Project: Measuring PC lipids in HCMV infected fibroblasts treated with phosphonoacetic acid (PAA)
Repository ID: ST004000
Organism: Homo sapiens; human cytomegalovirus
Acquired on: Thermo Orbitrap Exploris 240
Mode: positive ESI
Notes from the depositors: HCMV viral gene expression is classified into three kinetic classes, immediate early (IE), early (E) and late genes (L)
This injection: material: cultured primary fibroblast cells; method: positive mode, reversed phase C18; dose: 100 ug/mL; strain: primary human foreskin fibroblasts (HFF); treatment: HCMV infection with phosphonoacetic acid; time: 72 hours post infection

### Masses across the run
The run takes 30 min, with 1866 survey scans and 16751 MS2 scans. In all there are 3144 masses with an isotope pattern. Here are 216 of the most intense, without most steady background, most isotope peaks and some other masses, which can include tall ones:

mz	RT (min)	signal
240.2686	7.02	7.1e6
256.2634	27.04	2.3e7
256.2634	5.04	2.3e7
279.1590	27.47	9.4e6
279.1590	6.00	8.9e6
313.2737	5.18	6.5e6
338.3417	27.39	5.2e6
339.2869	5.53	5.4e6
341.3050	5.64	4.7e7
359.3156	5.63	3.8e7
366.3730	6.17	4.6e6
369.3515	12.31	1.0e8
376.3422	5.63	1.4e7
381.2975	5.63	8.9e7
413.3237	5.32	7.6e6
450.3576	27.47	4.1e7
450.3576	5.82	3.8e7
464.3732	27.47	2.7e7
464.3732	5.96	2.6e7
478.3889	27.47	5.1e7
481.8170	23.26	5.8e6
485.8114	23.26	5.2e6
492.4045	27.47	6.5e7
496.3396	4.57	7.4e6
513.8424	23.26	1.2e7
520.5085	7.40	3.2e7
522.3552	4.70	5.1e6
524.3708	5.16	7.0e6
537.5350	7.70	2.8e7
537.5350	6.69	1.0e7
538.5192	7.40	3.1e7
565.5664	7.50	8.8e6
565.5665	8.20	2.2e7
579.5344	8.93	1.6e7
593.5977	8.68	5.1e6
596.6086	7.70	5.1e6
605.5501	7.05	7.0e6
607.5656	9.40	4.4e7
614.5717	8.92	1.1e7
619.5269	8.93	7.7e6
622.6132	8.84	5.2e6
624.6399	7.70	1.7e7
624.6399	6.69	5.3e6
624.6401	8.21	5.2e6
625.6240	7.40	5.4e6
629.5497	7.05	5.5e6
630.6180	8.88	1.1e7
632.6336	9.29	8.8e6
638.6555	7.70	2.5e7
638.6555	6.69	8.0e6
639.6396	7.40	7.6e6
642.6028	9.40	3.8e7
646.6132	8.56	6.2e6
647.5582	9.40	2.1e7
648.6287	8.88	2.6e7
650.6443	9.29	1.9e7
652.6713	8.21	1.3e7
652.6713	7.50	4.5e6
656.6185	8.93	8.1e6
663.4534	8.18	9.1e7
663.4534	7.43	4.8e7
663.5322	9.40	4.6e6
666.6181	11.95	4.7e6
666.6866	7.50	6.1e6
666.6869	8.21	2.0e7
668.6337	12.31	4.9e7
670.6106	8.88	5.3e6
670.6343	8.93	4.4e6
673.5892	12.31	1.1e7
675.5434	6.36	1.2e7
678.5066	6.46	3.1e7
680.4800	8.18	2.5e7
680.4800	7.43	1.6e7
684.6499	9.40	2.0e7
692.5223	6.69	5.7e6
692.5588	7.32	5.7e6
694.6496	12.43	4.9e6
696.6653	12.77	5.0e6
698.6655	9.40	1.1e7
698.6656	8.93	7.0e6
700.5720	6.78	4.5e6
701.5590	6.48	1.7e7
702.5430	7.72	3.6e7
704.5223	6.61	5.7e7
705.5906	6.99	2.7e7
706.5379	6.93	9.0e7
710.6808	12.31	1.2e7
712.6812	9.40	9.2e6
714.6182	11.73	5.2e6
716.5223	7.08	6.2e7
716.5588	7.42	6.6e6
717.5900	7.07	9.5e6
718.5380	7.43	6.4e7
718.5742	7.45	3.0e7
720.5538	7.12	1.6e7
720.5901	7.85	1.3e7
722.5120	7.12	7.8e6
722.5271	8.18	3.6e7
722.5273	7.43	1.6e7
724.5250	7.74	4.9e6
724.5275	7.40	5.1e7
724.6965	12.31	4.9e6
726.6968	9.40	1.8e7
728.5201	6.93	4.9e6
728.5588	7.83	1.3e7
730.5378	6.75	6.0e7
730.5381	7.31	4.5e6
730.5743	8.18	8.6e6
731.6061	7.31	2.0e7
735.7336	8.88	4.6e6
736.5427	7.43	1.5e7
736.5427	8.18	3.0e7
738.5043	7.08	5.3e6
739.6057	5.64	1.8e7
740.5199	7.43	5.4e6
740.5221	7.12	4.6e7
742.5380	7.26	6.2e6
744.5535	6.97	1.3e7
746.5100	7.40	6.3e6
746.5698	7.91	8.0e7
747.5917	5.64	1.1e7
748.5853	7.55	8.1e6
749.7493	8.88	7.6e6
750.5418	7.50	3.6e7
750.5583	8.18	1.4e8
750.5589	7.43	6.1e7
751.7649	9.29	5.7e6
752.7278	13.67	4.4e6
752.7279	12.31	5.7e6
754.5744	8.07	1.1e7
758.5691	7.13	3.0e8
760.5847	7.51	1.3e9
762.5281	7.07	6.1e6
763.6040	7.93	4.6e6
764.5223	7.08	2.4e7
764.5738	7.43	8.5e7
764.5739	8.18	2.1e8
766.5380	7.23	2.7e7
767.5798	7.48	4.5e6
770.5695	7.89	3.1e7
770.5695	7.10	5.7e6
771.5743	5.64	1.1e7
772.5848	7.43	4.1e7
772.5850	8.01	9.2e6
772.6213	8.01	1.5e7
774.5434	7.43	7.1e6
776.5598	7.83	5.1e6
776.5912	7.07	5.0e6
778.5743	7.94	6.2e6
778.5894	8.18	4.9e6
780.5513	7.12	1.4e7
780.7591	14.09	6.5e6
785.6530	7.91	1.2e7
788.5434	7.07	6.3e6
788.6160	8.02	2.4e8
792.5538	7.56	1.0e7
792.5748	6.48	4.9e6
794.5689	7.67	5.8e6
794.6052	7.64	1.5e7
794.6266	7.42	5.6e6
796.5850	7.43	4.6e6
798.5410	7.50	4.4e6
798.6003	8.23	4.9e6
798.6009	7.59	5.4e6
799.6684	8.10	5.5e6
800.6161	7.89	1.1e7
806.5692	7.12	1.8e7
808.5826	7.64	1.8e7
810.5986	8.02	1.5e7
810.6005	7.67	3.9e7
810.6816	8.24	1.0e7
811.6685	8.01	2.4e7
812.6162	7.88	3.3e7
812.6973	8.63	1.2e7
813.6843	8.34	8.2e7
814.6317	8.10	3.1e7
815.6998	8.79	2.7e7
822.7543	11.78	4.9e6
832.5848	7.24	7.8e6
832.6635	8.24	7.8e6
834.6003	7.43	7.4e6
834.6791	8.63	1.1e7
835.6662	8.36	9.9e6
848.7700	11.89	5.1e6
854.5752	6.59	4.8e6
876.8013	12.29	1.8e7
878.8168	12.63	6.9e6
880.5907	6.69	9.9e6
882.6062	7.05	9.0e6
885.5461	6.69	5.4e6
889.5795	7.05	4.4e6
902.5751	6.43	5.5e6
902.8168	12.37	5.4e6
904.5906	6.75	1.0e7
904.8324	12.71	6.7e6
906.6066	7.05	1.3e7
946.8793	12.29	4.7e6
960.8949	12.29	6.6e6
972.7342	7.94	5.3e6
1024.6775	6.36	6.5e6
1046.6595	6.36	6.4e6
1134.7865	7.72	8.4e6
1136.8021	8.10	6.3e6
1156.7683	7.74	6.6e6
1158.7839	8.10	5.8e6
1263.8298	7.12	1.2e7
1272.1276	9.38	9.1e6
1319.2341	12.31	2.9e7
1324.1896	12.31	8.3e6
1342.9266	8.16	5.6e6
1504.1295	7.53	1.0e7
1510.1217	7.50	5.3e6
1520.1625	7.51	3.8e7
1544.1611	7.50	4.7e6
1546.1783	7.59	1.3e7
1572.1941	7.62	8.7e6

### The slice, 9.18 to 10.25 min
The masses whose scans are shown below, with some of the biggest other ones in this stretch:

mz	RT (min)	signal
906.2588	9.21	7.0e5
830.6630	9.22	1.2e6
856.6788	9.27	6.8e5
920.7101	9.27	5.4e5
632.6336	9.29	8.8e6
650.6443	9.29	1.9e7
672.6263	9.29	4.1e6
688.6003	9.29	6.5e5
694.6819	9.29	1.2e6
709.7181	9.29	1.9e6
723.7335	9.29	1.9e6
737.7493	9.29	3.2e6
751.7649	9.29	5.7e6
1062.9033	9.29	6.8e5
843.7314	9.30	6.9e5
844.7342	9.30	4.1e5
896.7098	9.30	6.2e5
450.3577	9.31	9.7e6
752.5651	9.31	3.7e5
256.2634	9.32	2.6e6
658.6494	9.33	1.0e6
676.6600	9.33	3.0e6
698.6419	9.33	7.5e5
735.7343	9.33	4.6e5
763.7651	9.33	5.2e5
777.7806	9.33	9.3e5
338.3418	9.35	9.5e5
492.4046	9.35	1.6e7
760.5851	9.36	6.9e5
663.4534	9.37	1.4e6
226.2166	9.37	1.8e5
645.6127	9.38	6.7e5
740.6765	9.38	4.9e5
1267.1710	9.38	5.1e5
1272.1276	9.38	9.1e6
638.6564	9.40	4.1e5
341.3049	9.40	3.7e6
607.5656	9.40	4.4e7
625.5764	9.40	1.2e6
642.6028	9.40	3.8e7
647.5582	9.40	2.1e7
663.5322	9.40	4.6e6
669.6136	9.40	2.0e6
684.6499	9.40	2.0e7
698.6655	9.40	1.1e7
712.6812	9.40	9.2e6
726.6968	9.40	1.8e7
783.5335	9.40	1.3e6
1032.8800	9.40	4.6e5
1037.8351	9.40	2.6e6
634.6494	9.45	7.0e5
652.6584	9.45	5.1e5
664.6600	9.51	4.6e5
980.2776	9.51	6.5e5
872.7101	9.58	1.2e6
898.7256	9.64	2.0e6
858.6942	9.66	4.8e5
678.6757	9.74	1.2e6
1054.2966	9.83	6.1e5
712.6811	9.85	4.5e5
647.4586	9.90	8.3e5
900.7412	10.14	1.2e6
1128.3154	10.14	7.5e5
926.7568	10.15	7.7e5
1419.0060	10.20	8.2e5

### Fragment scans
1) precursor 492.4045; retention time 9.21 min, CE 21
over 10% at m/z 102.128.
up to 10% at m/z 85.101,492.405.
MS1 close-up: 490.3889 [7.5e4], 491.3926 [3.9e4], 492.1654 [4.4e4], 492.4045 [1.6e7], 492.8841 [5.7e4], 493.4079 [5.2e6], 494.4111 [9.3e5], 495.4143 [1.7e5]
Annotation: Tentative composition C30H54NO4+.
Assigned peaks:
  85.101: C6H13+
  102.128: C6H16N+
  492.405: precursor

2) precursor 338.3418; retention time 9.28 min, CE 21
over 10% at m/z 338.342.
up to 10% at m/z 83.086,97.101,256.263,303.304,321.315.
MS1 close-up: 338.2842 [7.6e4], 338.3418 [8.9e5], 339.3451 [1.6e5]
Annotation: C22H44NO+; most likely C22H43NO as [M+H]+. No structure assigned.
Assigned peaks:
  83.086: C6H11+
  97.101: C7H13+
  256.263: C16H34NO+ (loss of C6H10)
  303.304: C22H39+ (loss of H2O + NH3)
  321.315: C22H41O+ (loss of NH3)
  338.342: precursor
Structure candidates for C22H43NO [M+H]+, most likely first:
  N-cyclohexylhexadecanamide, CCCCCCCCCCCCCCCC(=O)NC1CCCCC1 (11%)
  something else (89%)

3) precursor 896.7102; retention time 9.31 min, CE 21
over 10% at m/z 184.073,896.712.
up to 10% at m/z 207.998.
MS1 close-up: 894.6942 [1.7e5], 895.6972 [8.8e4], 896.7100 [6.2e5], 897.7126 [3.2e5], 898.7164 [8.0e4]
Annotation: Probably PC 44:3, C52H98NO8P, as [M+H]+.
Assigned peaks:
  184.073: C5H15NO4P+
  896.712: precursor

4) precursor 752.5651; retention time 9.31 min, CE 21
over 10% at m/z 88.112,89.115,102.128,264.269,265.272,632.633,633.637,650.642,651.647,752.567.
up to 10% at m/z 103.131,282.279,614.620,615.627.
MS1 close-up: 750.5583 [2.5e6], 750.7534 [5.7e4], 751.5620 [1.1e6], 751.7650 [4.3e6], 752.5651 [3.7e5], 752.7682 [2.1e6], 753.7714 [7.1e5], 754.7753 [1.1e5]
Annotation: No formula scored well. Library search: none. The spectrum may be mixed.

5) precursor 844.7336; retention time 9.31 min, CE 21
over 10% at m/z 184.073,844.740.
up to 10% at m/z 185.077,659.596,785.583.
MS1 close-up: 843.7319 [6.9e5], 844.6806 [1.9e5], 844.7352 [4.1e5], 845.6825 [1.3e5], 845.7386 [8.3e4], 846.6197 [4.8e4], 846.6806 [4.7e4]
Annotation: [M+H]+ of SM 44:1;O2, C49H99N2O6P. The selected precursor is its M+1 isotope peak.

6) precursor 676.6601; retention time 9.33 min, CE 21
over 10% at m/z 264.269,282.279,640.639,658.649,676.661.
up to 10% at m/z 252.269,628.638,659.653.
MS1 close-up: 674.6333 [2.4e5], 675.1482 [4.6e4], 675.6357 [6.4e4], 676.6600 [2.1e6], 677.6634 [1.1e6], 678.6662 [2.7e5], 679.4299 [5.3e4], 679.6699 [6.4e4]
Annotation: Fragments are those of a ceramide. Mass fits Cer 18:1;O2/26:1, C44H85NO3, as [M+H]+.
Assigned peaks:
  252.269: C17H34N+
  264.269: C18H34N+
  282.279: C18H36NO+
  640.639: C44H82NO+ (loss of 2 H2O)
  658.649: C44H84NO2+ (loss of H2O)
  676.661: precursor

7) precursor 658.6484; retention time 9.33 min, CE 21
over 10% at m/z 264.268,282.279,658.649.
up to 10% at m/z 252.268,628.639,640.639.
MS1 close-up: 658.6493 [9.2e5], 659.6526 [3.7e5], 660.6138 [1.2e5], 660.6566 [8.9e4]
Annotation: Comes out with scan 6, and together they fit one molecule, C44H85NO3, as [M+H]+ there and [M+H-H2O]+ here. That would make the ion C44H84NO2+.
Assigned peaks:
  252.268: C17H34N+
  264.268: C18H34N+
  282.279: C18H36NO+
  640.639: C44H82NO+ (loss of H2O)
  658.649: precursor

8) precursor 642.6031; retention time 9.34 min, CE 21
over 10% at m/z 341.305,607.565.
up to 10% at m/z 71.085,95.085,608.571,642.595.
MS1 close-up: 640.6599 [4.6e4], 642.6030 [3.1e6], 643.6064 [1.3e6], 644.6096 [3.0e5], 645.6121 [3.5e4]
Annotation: Lipid: DG 18:0_18:0 (C39H76O5, [M+NH4]+).
Assigned peaks:
  341.305: C21H41O3+
  607.565: C39H75O4+ (loss of H2O + NH3)
  642.595: precursor

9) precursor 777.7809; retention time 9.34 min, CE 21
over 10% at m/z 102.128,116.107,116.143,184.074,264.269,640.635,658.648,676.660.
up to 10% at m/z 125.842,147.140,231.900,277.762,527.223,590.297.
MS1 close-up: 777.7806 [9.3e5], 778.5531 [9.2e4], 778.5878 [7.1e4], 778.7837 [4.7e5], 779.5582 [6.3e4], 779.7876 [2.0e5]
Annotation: No formula scored well. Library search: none.

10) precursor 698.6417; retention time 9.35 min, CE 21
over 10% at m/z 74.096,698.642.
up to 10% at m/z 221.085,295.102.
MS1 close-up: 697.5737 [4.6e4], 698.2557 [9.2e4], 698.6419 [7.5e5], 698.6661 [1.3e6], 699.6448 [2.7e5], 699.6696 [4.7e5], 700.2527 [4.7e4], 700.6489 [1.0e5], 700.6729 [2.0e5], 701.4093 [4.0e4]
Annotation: Appears at about the same time as scan 6, and the two masses fit one molecule, C44H85NO3, as [M+H]+ there and [M+Na]+ here. A weak lead: Cer 44:2;O2, C44H85NO3, [M+Na]+. This ion alone may not settle the call. The spectrum may be mixed.
Assigned peaks:
  74.096: C4H12N+
  698.642: precursor

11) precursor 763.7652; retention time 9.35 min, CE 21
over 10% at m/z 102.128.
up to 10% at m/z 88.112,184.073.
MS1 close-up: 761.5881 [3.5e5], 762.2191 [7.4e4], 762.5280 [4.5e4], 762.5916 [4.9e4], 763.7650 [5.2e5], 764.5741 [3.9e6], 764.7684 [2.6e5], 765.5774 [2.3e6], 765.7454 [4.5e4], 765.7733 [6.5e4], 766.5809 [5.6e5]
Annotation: No formula scored well. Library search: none.

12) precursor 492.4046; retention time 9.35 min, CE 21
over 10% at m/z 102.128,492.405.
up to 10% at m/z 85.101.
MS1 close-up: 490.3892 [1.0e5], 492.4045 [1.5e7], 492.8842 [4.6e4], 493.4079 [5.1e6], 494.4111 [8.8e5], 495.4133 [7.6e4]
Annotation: Tentative composition C30H54NO4+.
Assigned peaks:
  85.101: C6H13+
  102.128: C6H16N+
  492.405: precursor

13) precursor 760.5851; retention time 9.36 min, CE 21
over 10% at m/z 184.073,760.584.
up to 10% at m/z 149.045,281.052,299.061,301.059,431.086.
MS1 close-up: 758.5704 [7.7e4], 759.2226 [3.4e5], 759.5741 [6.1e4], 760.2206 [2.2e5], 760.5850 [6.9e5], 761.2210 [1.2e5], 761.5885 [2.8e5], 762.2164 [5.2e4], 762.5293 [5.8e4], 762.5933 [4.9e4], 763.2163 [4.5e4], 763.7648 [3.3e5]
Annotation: Lipid: PC 34:1 (C42H82NO8P, [M+H]+).
Assigned peaks:
  184.073: C5H15NO4P+
  760.584: precursor

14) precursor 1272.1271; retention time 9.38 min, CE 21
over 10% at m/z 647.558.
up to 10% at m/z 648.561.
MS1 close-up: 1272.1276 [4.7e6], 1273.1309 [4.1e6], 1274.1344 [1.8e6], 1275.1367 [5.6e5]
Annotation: Elutes with scan 8, and together they fit one molecule, C39H76O5, as [M+NH4]+ there and [2M+Na]+ here. The ion is then C78H152NaO10+.

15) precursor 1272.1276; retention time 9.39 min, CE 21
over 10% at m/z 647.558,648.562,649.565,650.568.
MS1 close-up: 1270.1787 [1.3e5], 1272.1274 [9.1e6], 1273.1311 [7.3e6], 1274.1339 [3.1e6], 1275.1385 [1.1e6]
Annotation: Elutes with scan 8, and the two masses fit one molecule, C39H76O5, as [M+NH4]+ there and [2M+Na]+ here. That would make the ion C78H152NaO10+.

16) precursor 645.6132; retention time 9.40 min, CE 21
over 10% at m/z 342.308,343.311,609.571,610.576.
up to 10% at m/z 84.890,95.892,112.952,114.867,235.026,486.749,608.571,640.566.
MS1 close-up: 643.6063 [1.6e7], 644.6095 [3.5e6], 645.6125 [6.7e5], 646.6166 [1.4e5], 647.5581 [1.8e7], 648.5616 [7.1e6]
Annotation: Likely inorganic or metal-containing ion.

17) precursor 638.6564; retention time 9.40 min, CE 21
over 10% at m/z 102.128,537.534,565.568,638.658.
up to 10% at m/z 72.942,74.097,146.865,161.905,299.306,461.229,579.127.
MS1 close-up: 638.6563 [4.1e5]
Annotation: Ranked ion formulas (unconfirmed): C40H84N3O2+ 0.39. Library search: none.

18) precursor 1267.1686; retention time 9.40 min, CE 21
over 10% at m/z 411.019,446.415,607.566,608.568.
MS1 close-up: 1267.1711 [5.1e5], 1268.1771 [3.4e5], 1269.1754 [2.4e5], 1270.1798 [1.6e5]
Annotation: Tentative composition C78H156NO10+. This ion alone may not settle the call. Some main peaks are unassigned, so the spectrum may be mixed.

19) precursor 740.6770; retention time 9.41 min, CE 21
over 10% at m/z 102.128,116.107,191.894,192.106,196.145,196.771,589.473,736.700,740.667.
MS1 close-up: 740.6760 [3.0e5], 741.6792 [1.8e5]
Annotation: Tentative composition C45H90NO6+.

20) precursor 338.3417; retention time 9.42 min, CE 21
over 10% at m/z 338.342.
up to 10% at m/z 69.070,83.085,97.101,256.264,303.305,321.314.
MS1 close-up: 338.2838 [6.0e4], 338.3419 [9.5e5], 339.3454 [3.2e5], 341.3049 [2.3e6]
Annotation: C22H44NO+; most likely C22H43NO as [M+H]+. No structure assigned.
Assigned peaks:
  69.070: C5H9+
  83.085: C6H11+
  97.101: C7H13+
  256.264: C16H34NO+ (loss of C6H10)
  303.305: C22H39+ (loss of H2O + NH3)
  321.314: C22H41O+ (loss of NH3)
  338.342: precursor
Structure candidates for C22H43NO [M+H]+, most likely first:
  N-cyclohexylhexadecanamide, CCCCCCCCCCCCCCCC(=O)NC1CCCCC1 (11%)
  something else (89%)

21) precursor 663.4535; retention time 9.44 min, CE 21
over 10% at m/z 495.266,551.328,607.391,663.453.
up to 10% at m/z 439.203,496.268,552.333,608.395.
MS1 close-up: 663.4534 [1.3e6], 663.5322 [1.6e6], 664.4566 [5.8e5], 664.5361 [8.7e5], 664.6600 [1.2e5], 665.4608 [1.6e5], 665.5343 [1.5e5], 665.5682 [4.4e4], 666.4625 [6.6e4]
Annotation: [M+H]+ of C42H63O4P, probably Tris(2,4-di-tert-butylphenyl)phosphate, CC(C)(C)c1ccc(OP(=O)(Oc2ccc(C(C)(C)C)cc2C(C)(C)C)Oc2ccc(C(C)(C)C)cc2C(C)(C)C)c(C(C)(C)C)c1. Likely class: Organic phosphoric acids and derivatives. The spectrum may be mixed.
Assigned peaks:
  439.203: C26H32O4P+
  495.266: C30H40O4P+ (loss of C12H24)
  551.328: C34H48O4P+ (loss of C8H16)
  607.391: C38H56O4P+ (loss of C4H8)
  663.453: precursor
Structure candidates for C42H63O4P [M+H]+, most likely first:
  Tris(2,4-di-tert-butylphenyl)phosphate, CC(C)(C)c1ccc(OP(=O)(Oc2ccc(C(C)(C)C)cc2C(C)(C)C)Oc2ccc(C(C)(C)C)cc2C(C)(C)C)c(C(C)(C)C)c1 (81%)
  something else (19%)

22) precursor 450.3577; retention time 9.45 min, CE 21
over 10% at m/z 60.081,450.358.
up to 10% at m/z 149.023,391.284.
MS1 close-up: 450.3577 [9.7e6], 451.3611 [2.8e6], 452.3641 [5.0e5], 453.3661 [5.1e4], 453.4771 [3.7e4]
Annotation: Composition C27H48NO4+; not identified further.
Assigned peaks:
  60.081: C3H10N+
  391.284: C24H39O4+ (loss of C3H9N)
  450.358: precursor

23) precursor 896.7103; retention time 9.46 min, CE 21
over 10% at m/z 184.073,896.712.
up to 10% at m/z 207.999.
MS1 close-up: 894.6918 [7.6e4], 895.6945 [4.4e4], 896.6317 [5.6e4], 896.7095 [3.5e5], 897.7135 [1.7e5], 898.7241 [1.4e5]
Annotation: phosphatidylcholine; PC 44:3; C52H98NO8P; [M+H]+.
Assigned peaks:
  184.073: C5H15NO4P+
  896.712: precursor

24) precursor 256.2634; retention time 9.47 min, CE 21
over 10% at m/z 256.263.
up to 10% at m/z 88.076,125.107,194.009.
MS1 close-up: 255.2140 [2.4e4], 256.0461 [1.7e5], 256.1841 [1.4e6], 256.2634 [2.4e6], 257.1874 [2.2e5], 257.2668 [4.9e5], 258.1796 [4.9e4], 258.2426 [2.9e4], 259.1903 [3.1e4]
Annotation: Composition C16H34NO+; not identified further. May be an in-source fragment.

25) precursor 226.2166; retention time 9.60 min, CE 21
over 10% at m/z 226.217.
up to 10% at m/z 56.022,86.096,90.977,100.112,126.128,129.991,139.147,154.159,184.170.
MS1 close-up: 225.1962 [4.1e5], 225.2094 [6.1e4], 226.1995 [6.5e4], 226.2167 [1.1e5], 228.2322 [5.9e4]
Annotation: Composition C14H28NO+; not identified further.
Assigned peaks:
  86.096: C5H12N+ (loss of C9H16O)
  100.112: C6H14N+ (loss of C8H14O)
  126.128: C8H16N+ (loss of C6H12O)
  154.159: C10H20N+ (loss of C4H8O)
  184.170: C11H22NO+ (loss of C3H6)
  226.217: precursor

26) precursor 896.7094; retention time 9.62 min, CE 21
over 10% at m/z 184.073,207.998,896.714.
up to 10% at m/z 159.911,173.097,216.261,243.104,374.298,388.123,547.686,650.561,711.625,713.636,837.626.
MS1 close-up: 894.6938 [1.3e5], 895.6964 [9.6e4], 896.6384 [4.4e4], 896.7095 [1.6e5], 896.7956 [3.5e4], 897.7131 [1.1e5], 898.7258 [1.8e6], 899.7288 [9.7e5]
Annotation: [M+H]+ of PC 44:3, C52H98NO8P (rule-based lipid annotation).
Assigned peaks:
  184.073: C5H15NO4P+
  896.714: precursor

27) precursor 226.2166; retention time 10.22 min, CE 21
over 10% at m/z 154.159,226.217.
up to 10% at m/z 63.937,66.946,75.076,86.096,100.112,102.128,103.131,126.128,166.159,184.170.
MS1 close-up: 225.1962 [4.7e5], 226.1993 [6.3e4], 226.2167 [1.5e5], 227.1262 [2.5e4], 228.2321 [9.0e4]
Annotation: Tentative composition C14H28NO+.
Assigned peaks:
  86.096: C5H12N+ (loss of C9H16O)
  100.112: C6H14N+ (loss of C8H14O)
  102.128: C6H16N+ (loss of C8H12O)
  126.128: C8H16N+ (loss of C6H12O)
  154.159: C10H20N+ (loss of C4H8O)
  166.159: C11H20N+ (loss of C3H8O)
  184.170: C11H22NO+ (loss of C3H6)
  226.217: precursor

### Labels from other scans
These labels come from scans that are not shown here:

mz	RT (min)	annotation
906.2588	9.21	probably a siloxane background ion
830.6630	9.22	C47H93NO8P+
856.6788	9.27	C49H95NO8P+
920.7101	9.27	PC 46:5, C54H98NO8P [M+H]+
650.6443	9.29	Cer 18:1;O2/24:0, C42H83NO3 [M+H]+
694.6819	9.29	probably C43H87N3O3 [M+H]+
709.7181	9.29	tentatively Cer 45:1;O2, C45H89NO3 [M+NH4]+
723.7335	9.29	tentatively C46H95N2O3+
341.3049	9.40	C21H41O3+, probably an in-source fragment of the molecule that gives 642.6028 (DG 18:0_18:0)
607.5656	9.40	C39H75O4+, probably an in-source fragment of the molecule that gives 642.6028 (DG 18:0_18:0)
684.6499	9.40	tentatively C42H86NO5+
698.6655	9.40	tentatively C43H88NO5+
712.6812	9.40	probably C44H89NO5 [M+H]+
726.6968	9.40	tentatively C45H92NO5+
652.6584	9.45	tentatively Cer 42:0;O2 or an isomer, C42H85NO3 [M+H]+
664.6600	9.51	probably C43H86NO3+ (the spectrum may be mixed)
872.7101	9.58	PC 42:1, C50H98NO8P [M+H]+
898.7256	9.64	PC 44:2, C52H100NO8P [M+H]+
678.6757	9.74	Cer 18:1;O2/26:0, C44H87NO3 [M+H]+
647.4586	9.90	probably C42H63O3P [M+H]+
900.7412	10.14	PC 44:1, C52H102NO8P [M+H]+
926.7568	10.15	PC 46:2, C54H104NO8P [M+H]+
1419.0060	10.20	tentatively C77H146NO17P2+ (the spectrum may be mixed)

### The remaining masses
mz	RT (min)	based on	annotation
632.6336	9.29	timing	probably [M+H-H2O]+ of the molecule that gives 650.6443 (Cer 18:1;O2/24:0)
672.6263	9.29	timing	probably [M+Na]+ of the molecule that gives 650.6443 (Cer 18:1;O2/24:0)
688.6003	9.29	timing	probably [M+K]+ of the molecule that gives 650.6443 (Cer 18:1;O2/24:0)
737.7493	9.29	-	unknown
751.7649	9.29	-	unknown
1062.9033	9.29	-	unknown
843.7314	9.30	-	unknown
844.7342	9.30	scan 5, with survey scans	probably an isotope peak of 843.7314
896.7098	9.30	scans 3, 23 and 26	likely PC 44:3, C52H98NO8P [M+H]+
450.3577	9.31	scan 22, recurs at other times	C27H48NO4+ (perhaps background, or a peak's tail)
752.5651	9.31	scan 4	unknown
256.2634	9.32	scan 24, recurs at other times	probably C16H34NO+ (perhaps background, or a peak's tail)
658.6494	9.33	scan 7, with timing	probably [M+H-H2O]+ of the molecule that gives 676.6600 (Cer 18:1;O2/26:1)
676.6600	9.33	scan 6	Cer 18:1;O2/26:1, C44H85NO3 [M+H]+
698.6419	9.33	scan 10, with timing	probably [M+Na]+ of the molecule that gives 676.6600 (Cer 18:1;O2/26:1)
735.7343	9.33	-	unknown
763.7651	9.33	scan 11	unknown
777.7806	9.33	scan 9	unknown
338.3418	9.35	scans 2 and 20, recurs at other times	probably C22H43NO [M+H]+ (perhaps background, or a peak's tail)
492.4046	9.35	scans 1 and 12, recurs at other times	tentatively C30H54NO4+ (perhaps background, or a peak's tail)
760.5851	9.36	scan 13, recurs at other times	PC 34:1, C42H82NO8P [M+H]+ (perhaps background, or a peak's tail)
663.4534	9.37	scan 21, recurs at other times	likely Tris(2,4-di-tert-butylphenyl)phosphate, C42H63O4P [M+H]+ (the spectrum may be mixed), usually a lab contaminant (perhaps background, or a peak's tail)
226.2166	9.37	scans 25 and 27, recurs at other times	C14H28NO+ (perhaps background, or a peak's tail)
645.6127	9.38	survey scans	probably an isotope peak of 642.6028
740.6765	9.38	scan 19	tentatively C45H90NO6+
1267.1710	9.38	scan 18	tentatively C78H156NO10+ (the spectrum may be mixed)
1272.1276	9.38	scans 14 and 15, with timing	probably [2M+Na]+ of the molecule that gives 642.6028 (DG 18:0_18:0)
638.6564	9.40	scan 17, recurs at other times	unknown (perhaps background, or a peak's tail)
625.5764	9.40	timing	probably [M+H]+ of the molecule that gives 642.6028 (DG 18:0_18:0)
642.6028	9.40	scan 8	DG 18:0_18:0, C39H76O5 [M+NH4]+
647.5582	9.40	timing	probably [M+Na]+ of the molecule that gives 642.6028 (DG 18:0_18:0)
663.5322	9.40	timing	probably [M+K]+ of the molecule that gives 642.6028 (DG 18:0_18:0)
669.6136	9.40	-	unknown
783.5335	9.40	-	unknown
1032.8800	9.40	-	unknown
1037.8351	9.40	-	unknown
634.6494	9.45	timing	probably [M+H-H2O]+ of the molecule that gives 652.6584 (tentatively Cer 42:0;O2 or an isomer)
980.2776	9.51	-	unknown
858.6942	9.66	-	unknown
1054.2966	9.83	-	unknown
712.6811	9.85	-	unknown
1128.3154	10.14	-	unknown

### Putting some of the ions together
- At 9.29 min, 4 masses probably come from one molecule, Cer 18:1;O2/24:0 (C42H83NO3): 650.6443 [M+H]+, 672.6263 [M+Na]+, 688.6003 [M+K]+ and 632.6336 [M+H-H2O]+.
- At 9.33 min, 3 masses probably come from one molecule, Cer 18:1;O2/26:1 (C44H85NO3): 676.6600 [M+H]+, 698.6419 [M+Na]+ and 658.6494 [M+H-H2O]+.
- At 9.40 min, 7 masses probably come from one molecule, DG 18:0_18:0 (C39H76O5): 642.6028 [M+NH4]+, 625.5764 [M+H]+, 647.5582 [M+Na]+, 663.5322 [M+K]+, 1272.1276 [2M+Na]+, 341.3049 fragment and 607.5656 fragment.
- At 9.45 min, 2 masses probably come from one molecule, tentatively Cer 42:0;O2 or an isomer (C42H85NO3): 652.6584 [M+H]+ and 634.6494 [M+H-H2O]+.